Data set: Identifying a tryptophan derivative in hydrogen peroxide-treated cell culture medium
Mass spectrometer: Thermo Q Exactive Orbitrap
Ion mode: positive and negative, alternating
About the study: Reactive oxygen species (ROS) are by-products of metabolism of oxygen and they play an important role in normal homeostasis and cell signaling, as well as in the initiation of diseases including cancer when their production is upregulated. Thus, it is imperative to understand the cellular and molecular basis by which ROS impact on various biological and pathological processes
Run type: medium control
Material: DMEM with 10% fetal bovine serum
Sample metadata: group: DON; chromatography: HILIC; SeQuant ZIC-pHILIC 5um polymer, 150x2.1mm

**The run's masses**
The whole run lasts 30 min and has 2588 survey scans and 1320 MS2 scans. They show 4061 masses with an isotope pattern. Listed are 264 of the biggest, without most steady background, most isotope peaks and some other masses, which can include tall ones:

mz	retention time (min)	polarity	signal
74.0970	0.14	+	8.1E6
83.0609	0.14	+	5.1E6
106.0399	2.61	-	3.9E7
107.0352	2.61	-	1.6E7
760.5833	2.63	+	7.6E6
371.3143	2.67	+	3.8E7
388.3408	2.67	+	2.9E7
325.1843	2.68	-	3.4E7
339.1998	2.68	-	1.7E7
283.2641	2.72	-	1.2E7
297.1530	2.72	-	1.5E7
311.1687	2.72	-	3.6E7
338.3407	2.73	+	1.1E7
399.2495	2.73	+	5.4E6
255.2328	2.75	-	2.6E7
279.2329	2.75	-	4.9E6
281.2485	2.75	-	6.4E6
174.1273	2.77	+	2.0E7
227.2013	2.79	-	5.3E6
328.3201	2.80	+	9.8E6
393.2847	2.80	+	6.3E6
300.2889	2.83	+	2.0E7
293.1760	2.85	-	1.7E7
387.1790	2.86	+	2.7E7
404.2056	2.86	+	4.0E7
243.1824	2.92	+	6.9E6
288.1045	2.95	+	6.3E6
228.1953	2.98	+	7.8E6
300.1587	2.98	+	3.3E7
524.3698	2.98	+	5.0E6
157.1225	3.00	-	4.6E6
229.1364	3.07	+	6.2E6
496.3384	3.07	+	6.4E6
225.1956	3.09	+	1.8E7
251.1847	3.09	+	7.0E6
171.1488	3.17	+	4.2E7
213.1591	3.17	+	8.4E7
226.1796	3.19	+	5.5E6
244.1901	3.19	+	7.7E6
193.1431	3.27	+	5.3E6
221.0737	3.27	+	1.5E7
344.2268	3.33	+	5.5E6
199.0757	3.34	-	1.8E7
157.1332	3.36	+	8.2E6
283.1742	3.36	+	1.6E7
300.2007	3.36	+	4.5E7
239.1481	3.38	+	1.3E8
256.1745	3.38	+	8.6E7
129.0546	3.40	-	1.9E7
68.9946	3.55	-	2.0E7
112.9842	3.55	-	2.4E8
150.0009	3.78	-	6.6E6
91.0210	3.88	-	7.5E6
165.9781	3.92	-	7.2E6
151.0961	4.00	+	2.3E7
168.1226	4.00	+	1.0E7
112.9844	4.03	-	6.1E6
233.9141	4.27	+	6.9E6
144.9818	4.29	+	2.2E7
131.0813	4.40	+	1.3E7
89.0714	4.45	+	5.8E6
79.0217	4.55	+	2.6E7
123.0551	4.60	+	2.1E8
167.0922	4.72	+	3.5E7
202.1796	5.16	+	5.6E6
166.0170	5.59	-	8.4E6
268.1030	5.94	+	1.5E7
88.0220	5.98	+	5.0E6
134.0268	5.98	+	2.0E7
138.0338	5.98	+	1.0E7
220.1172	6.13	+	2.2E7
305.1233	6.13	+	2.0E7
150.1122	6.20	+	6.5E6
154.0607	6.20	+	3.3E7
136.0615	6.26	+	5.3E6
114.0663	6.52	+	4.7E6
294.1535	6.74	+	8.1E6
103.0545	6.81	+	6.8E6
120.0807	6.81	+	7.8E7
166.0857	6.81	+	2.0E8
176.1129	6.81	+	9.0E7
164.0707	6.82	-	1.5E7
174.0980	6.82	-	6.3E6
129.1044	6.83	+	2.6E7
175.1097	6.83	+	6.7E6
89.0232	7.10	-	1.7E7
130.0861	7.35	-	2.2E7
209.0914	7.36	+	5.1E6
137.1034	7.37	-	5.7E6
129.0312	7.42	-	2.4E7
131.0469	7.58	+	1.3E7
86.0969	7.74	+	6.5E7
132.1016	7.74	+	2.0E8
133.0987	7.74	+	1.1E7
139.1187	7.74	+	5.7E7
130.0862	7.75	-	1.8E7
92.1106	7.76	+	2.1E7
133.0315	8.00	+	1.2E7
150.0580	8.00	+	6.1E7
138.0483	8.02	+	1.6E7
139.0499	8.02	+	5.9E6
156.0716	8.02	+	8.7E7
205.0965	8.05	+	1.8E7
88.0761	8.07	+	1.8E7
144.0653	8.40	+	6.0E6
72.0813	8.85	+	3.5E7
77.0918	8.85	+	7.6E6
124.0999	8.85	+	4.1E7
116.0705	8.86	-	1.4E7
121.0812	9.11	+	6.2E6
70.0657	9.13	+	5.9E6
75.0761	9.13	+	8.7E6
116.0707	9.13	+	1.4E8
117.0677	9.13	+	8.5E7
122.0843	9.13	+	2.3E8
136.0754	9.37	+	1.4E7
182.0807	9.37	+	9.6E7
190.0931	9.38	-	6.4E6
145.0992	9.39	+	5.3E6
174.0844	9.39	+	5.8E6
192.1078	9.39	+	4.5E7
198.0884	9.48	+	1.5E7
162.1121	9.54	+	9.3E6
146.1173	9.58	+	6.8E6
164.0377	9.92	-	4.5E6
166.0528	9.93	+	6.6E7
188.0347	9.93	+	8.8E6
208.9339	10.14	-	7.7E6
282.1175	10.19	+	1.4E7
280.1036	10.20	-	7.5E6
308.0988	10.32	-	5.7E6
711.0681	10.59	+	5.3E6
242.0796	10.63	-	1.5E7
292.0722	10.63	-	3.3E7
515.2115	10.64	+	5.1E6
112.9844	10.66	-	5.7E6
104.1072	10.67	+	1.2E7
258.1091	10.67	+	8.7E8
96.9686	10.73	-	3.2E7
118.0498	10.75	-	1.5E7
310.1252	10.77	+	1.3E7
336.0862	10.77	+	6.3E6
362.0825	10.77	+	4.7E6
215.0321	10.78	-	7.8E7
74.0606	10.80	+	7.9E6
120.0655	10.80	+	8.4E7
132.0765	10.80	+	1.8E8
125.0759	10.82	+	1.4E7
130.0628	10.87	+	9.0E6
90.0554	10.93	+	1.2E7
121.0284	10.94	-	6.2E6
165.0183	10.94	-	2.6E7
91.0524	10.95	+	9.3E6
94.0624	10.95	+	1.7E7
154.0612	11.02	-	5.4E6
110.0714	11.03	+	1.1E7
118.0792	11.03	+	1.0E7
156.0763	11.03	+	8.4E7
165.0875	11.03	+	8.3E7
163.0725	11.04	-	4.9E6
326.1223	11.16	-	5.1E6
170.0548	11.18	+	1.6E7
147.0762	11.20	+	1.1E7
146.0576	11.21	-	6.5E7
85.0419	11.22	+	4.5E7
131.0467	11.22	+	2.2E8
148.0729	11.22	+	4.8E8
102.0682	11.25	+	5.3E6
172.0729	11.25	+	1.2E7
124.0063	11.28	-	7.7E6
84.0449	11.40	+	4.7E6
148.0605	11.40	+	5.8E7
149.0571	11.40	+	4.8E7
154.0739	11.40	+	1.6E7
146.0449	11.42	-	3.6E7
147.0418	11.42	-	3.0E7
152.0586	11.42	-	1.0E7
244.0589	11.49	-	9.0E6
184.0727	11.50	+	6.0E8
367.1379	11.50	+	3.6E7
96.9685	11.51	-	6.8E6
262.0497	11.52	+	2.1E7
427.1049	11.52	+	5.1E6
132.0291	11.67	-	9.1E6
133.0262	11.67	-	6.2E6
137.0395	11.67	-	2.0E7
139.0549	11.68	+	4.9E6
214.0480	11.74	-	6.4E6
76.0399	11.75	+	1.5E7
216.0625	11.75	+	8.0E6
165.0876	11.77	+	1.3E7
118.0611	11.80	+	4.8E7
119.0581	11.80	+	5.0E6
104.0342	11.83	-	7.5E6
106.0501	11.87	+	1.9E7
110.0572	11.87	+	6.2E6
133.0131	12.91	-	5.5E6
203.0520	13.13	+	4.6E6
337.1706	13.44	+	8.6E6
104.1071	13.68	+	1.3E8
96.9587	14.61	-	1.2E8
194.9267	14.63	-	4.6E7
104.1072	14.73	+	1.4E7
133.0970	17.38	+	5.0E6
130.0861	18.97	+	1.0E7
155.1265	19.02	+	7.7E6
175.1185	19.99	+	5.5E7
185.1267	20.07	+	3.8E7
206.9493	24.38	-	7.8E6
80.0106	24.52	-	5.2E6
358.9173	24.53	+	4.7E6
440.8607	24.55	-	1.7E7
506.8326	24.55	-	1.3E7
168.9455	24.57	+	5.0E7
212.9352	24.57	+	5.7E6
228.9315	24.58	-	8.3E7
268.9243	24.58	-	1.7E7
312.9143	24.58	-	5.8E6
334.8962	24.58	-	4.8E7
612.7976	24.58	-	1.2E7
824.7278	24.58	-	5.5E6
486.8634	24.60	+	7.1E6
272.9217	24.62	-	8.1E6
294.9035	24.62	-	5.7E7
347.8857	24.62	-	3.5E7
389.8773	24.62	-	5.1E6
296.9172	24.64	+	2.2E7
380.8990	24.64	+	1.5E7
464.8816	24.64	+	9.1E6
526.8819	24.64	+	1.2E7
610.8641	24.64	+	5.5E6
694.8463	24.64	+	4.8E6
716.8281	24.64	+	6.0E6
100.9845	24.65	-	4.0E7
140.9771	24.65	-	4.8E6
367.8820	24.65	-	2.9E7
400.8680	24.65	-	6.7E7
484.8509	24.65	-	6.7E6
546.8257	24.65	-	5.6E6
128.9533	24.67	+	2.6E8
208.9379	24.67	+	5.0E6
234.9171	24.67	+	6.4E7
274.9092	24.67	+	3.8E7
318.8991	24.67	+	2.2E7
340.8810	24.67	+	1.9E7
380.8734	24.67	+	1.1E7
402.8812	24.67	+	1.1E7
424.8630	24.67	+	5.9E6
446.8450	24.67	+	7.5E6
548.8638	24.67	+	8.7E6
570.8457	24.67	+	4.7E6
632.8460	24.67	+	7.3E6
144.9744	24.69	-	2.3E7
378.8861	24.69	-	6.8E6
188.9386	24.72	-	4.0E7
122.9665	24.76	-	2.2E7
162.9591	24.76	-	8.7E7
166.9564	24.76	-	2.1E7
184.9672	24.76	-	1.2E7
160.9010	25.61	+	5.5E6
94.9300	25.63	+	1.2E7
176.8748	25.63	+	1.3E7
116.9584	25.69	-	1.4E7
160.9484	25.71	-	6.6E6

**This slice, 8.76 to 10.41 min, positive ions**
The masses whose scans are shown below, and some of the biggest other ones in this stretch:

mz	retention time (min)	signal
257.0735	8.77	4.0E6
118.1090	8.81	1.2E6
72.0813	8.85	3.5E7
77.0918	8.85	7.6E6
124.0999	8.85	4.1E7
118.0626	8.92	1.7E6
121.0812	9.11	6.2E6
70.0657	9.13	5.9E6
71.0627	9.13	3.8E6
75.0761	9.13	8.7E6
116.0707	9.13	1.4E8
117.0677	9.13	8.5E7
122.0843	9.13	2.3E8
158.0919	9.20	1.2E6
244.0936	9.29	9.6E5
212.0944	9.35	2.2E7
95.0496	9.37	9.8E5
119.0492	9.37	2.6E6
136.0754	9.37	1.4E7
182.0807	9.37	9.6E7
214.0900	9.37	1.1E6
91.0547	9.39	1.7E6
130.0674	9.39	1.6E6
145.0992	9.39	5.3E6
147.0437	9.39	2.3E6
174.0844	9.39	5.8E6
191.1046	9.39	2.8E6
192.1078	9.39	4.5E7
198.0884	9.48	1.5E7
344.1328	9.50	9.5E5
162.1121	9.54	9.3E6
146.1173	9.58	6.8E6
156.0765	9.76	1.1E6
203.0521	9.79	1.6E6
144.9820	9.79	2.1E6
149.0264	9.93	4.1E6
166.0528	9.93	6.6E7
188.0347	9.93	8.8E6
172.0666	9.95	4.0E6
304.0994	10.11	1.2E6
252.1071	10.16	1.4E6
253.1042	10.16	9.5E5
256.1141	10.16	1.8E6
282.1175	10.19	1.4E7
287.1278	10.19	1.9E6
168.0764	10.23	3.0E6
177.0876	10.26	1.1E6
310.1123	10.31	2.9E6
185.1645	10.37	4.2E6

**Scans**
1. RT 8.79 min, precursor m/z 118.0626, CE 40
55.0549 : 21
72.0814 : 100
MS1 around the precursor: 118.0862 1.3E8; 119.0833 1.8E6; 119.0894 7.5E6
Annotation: No annotation. The spectrum may be mixed.

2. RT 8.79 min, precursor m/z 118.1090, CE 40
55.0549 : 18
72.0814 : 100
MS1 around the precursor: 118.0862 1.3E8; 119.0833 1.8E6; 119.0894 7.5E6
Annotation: Unknown. The spectrum may be mixed.

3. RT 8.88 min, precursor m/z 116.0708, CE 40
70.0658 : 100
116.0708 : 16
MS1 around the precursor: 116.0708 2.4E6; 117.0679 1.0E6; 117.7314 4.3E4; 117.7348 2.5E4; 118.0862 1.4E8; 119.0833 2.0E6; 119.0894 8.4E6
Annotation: [M+H]+ of C5H9NO2; best candidate, uncertain: Proline, O=C(O)C1CCCN1. This scan alone may not settle the call.
Peak assignments: 70.0658 = C4H8N+ (CH2O2 lost); 116.0708 = C5H10NO2+ (precursor)
Candidates for C5H9NO2 [M+H]+, with the chance of each: Proline, O=C(O)C1CCCN1 0.68; Allylglycine, C=CCC(N)C(=O)O 0.04; none of these 0.28

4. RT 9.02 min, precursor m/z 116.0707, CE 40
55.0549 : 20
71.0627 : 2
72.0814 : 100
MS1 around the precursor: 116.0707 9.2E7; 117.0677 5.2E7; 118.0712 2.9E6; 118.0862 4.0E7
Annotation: Composition C5H10NO2+; not identified further.
Peak assignments: 55.0549 = C4H7+ (CH3NO2 lost); 72.0814 = C4H10N+ (CO2 lost)

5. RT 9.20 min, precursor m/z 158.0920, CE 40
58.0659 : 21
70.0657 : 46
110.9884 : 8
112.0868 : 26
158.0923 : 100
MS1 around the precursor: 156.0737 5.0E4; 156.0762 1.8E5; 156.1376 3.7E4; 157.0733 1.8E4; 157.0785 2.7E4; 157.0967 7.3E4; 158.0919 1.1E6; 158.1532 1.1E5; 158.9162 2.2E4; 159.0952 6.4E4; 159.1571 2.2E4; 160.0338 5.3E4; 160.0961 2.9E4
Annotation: Composition C6H12N3O2+; not identified further.
Peak assignments: 58.0659 = C3H8N+; 70.0657 = C4H8N+ (C2H4N2O2 lost); 112.0868 = C5H10N3+ (CH2O2 lost); 158.0923 = C6H12N3O2+ (precursor)

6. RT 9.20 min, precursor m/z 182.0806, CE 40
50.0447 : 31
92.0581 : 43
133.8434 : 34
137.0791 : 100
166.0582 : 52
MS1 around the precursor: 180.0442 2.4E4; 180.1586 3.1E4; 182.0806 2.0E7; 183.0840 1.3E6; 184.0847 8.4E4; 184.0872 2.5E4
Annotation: Composition C9H12NO3+; not identified further. This scan alone may not settle the call. Some main peaks are unassigned, so the spectrum may be mixed.

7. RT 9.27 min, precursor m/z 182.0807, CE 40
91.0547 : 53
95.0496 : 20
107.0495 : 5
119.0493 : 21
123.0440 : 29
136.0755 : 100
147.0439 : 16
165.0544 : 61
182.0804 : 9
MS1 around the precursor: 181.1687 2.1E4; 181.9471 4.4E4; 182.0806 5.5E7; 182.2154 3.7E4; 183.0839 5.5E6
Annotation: Best structure, with high confidence: Tyrosine, NC(Cc1ccc(O)cc1)C(=O)O (C9H11NO3, [M+H]+). Class: Carboxylic acids and derivatives.
Peak assignments: 91.0547 = C7H7+ benzyl/tropylium; 95.0496 = C6H7O+ (C3H5NO2 lost); 107.0495 = C7H7O+ hydroxybenzyl; 119.0493 = C8H7O+ (CH5NO2 lost); 123.0440 = C7H7O2+ (C2H5NO lost); 136.0755 = C8H10NO+ tyrosine immonium; 147.0439 = C9H7O2+ (H2O + NH3 lost); 165.0544 = C9H9O3+ (NH3 lost); 182.0804 = C9H12NO3+ (precursor)
Candidates for C9H11NO3 [M+H]+, with the chance of each: Tyrosine, NC(Cc1ccc(O)cc1)C(=O)O 0.91; none of these 0.09

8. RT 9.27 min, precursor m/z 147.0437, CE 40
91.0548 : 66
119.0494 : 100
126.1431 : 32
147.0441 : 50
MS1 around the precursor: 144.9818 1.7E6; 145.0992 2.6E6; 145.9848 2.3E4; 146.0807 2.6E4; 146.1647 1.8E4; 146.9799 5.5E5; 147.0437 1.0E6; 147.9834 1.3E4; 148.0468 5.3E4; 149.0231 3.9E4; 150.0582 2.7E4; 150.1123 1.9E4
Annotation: Appears at about the same time as scan 7, whose fragments include this mass, so it may be a piece formed before the scan. Without that clue: Composition C9H7O2+; not identified further.
Peak assignments: 91.0548 = C7H7+ (C2O2 lost); 119.0494 = C8H7O+ (CO lost); 147.0441 = C9H7O2+ (precursor)

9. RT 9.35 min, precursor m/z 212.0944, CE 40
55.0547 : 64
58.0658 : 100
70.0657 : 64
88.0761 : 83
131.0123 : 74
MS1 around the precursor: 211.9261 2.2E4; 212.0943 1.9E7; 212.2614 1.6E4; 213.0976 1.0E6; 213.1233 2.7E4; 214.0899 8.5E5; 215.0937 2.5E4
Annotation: Composition C7H18NO4S+; not identified further. This scan alone may not settle the call.
Peak assignments: 55.0547 = C4H7+; 58.0658 = C3H8N+; 70.0657 = C4H8N+; 88.0761 = C4H10NO+

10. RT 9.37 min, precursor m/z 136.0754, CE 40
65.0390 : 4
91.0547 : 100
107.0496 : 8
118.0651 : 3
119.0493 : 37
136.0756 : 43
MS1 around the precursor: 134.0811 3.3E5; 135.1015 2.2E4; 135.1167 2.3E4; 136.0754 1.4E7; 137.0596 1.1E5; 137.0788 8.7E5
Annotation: Elutes with scan 7, which has this ion among its fragments, so it may be a piece formed before the scan. Without that clue: Composition C8H10NO+; not identified further.
Peak assignments: 65.0390 = C5H5+ (C3H5NO lost); 91.0547 = C7H7+ (CH3NO lost); 107.0496 = C7H7O+ (CH3N lost); 119.0493 = C8H7O+ (NH3 lost); 136.0756 = C8H10NO+ (precursor)

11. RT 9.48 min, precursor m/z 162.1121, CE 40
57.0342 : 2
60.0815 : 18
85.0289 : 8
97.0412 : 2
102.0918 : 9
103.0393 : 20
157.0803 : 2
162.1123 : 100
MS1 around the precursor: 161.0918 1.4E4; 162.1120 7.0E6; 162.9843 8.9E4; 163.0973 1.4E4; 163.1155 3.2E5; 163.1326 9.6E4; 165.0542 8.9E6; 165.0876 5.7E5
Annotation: Composition C7H16NO3+; not identified further.
Peak assignments: 57.0342 = C3H5O+; 60.0815 = C3H10N+; 85.0289 = C4H5O2+; 102.0918 = C5H12NO+ (C2H4O2 lost); 103.0393 = C4H7O3+ (C3H9N lost); 162.1123 = C7H16NO3+ (precursor)

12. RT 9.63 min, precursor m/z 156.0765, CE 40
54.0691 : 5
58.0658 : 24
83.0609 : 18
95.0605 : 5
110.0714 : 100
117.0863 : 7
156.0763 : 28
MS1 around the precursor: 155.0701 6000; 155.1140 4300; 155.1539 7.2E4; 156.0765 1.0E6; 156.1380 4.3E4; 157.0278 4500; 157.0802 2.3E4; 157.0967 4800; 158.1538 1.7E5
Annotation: Likely histidine, NC(Cc1c[nH]cn1)C(=O)O or a close isomer (C6H9N3O2, [M+H]+).
Peak assignments: 58.0658 = C3H8N+ (C3H2N2O2 lost); 83.0609 = C4H7N2+ (C2H3NO2 lost); 95.0605 = C5H7N2+ (CH3NO2 lost); 110.0714 = C5H8N3+ (CH2O2 lost); 156.0763 = C6H10N3O2+ (precursor)
Candidates for C6H9N3O2 [M+H]+, with the chance of each: histidine, NC(Cc1c[nH]cn1)C(=O)O 0.44; none of these 0.56

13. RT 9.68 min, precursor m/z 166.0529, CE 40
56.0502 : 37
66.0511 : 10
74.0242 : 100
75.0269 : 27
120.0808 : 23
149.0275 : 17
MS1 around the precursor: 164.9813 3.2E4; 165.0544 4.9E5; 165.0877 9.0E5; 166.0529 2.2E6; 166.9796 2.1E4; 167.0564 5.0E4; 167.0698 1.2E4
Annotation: [M+H]+ of Methionine sulfoxide (C5H11NO3S); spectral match. CS(=O)CCC(N)C(=O)O.
Peak assignments: 56.0502 = C3H6N+; 74.0242 = C2H4NO2+ (C3H8OS lost); 149.0275 = C5H9O3S+ (NH3 lost)

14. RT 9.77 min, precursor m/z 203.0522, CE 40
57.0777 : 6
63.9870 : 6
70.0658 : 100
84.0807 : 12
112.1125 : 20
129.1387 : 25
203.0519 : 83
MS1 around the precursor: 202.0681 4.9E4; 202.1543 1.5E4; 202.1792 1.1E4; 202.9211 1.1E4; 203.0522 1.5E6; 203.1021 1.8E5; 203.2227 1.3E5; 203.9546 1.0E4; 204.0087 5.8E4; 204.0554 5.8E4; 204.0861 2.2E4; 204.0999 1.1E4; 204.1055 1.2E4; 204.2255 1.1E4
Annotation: Unknown.

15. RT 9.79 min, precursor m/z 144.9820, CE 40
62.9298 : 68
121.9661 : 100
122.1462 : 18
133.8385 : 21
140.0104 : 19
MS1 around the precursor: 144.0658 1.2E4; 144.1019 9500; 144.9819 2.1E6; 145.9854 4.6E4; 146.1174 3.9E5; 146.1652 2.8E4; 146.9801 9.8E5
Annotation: Likely inorganic or metal-containing ion.

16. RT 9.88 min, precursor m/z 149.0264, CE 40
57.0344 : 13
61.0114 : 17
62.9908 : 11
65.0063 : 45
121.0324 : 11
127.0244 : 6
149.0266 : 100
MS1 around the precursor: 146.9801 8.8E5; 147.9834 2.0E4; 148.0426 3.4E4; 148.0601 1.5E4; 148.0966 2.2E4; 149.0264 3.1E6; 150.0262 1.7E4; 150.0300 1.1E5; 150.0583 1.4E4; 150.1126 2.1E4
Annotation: This mass peaks at the same time as that of scan 13, and the two masses fit one molecule, C5H11NO3S, as [M+H]+ there and [M+H-NH3]+ here. So this ion is probably C5H9O3S+.
Peak assignments: 57.0344 = C3H5O+ (C2H4O2S lost); 61.0114 = C2H5S+ (C3H4O3 lost); 62.9908 = CH3OS+ (C4H6O2 lost); 65.0063 = CH5OS+ (C4H4O2 lost); 121.0324 = C4H9O2S+ (CO lost); 149.0266 = C5H9O3S+ (precursor)

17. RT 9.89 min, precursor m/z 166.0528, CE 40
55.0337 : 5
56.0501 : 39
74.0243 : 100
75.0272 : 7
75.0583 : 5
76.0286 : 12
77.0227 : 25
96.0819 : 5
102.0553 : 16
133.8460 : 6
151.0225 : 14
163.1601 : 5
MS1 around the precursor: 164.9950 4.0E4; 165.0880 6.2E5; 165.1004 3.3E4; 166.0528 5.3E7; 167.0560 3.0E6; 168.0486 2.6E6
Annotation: [M+H]+ of C5H11NO3S, probably Methionine sulfoxide, C[S+]([O-])CCC(N)C(=O)O.
Peak assignments: 56.0501 = C3H6N+; 74.0243 = C2H4NO2+ (C3H8OS lost); 77.0227 = C2H5O3+ (C3H7NS lost); 102.0553 = C4H8NO2+ (CH4OS lost)
Candidates for C5H11NO3S [M+H]+, with the chance of each: Methionine sulfoxide, C[S+]([O-])CCC(N)C(=O)O 0.79; none of these 0.21

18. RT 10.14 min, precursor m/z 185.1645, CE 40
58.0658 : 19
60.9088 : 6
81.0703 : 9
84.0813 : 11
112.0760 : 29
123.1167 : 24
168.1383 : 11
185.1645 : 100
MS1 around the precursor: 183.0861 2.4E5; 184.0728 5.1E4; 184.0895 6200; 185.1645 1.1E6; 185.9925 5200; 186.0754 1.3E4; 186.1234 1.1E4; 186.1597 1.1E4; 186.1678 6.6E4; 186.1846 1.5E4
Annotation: Composition C10H21N2O+; not identified further.
Peak assignments: 58.0658 = C3H8N+; 81.0703 = C6H9+; 84.0813 = C5H10N+; 112.0760 = C6H10NO+ (C4H11N lost); 123.1167 = C9H15+ (CH6N2O lost); 168.1383 = C10H18NO+ (NH3 lost); 185.1645 = C10H21N2O+ (precursor)

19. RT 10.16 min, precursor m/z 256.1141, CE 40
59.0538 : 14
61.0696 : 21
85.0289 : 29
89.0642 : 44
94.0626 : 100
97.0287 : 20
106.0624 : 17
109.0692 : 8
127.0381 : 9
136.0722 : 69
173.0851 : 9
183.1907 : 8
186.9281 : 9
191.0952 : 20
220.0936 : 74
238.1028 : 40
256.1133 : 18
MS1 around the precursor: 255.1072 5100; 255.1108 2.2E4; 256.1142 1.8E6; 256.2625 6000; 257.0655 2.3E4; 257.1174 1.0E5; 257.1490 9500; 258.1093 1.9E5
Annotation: Mass differences fit 2 H2O to 220.0936, C6H10O5 to 94.0626.

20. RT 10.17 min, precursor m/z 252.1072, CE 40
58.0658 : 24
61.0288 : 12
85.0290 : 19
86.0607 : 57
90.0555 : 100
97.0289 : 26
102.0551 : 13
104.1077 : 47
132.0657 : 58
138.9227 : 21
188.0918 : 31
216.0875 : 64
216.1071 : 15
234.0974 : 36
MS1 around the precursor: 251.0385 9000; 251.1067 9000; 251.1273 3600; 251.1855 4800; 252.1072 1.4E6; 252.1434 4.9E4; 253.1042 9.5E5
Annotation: [M+H]+ of C9H17NO7; best candidate, uncertain: CC(NC(C=O)C(O)C(O)C(O)CO)C(=O)O.
Peak assignments: 58.0658 = C3H8N+; 61.0288 = C2H5O2+; 85.0290 = C4H5O2+; 86.0607 = C4H8NO+; 90.0555 = C3H8NO2+; 97.0289 = C5H5O2+; 102.0551 = C4H8NO2+; 104.1077 = C5H14NO+; 132.0657 = C5H10NO3+; 188.0918 = C8H14NO4+ (CH2O2 + H2O lost); 216.0875 = C9H14NO5+ (2 H2O lost); 234.0974 = C9H16NO6+ (H2O lost)
Candidates for C9H17NO7 [M+H]+, with the chance of each: CC(NC(C=O)C(O)C(O)C(O)CO)C(=O)O 0.53; N-(1-deoxy-fructopyranos-1-yl)-alanine betaine, CC(NCC1(O)OCC(O)C(O)C1O)C(=O)O 0.14; N-(1-Deoxy-1-fructosyl)alanine, CC(NCC1(O)OC(CO)C(O)C1O)C(=O)O 0.09; none of these 0.24

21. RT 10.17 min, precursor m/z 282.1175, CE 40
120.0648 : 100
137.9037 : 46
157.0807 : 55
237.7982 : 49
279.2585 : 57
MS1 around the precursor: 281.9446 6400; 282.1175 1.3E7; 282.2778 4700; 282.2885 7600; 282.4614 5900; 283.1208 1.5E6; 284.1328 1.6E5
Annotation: Composition C10H20NO8+; not identified further. Another ion of the same compound would help confirm this.

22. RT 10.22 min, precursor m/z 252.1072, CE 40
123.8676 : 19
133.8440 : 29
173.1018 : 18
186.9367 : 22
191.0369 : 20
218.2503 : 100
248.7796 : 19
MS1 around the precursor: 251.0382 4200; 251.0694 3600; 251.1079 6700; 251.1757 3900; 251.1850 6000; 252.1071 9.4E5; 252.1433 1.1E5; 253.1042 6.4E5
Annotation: Composition C9H18NO7+; not identified further. This scan alone may not settle the call. Some main peaks are unassigned, so the spectrum may be mixed.

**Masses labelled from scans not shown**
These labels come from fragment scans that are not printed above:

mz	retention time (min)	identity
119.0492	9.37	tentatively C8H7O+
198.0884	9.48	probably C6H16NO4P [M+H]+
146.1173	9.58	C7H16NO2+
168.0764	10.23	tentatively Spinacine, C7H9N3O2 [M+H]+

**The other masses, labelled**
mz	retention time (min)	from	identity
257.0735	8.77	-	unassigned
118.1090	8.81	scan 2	unassigned
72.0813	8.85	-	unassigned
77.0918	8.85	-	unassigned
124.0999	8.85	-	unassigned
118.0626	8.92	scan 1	unassigned
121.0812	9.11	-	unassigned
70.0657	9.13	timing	probably an in-source fragment of the molecule that gives 116.0707 (tentatively Proline)
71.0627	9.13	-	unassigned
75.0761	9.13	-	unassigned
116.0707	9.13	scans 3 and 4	tentatively Proline, C5H9NO2 [M+H]+
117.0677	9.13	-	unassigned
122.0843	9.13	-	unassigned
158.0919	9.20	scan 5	C6H12N3O2+
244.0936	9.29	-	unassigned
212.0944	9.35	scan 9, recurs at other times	probably C7H18NO4S+ (perhaps background, or a peak's tail)
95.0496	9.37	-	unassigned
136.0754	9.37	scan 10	C8H10NO+
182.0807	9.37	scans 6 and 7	Tyrosine, C9H11NO3 [M+H]+
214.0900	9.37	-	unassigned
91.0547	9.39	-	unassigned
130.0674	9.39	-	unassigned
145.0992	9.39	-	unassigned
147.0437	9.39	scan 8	C9H7O2+
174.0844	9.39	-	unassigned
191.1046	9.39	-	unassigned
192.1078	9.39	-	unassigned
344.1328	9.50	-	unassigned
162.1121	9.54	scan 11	C7H16NO3+
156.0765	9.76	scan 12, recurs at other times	likely histidine or an isomer, C6H9N3O2 [M+H]+ (perhaps background, or a peak's tail)
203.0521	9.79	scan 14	unassigned
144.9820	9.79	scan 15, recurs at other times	probably an inorganic or metal-containing ion (perhaps background, or a peak's tail)
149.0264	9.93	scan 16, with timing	probably [M+H-NH3]+ of the molecule that gives 166.0528 (putatively Methionine sulfoxide)
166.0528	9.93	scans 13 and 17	putatively Methionine sulfoxide, C5H11NO3S [M+H]+
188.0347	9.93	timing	probably [M+Na]+ of the molecule that gives 166.0528 (putatively Methionine sulfoxide)
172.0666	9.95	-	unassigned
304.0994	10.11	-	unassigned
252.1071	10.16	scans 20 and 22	tentatively CC(NC(C=O)C(O)C(O)C(O)CO)C(=O)O, C9H17NO7 [M+H]+
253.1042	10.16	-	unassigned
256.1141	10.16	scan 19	unassigned
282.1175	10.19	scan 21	probably C10H20NO8+
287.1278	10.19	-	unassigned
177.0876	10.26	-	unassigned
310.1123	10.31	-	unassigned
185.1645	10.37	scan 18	C10H21N2O+

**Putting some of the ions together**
- At 9.13 min, 2 masses probably come from one molecule, tentatively Proline (C5H9NO2): 116.0707 [M+H]+ and 70.0657 fragment.
- At 9.93 min, 3 masses probably come from one molecule, putatively Methionine sulfoxide (C5H11NO3S): 166.0528 [M+H]+, 188.0347 [M+Na]+ and 149.0264 [M+H-NH3]+.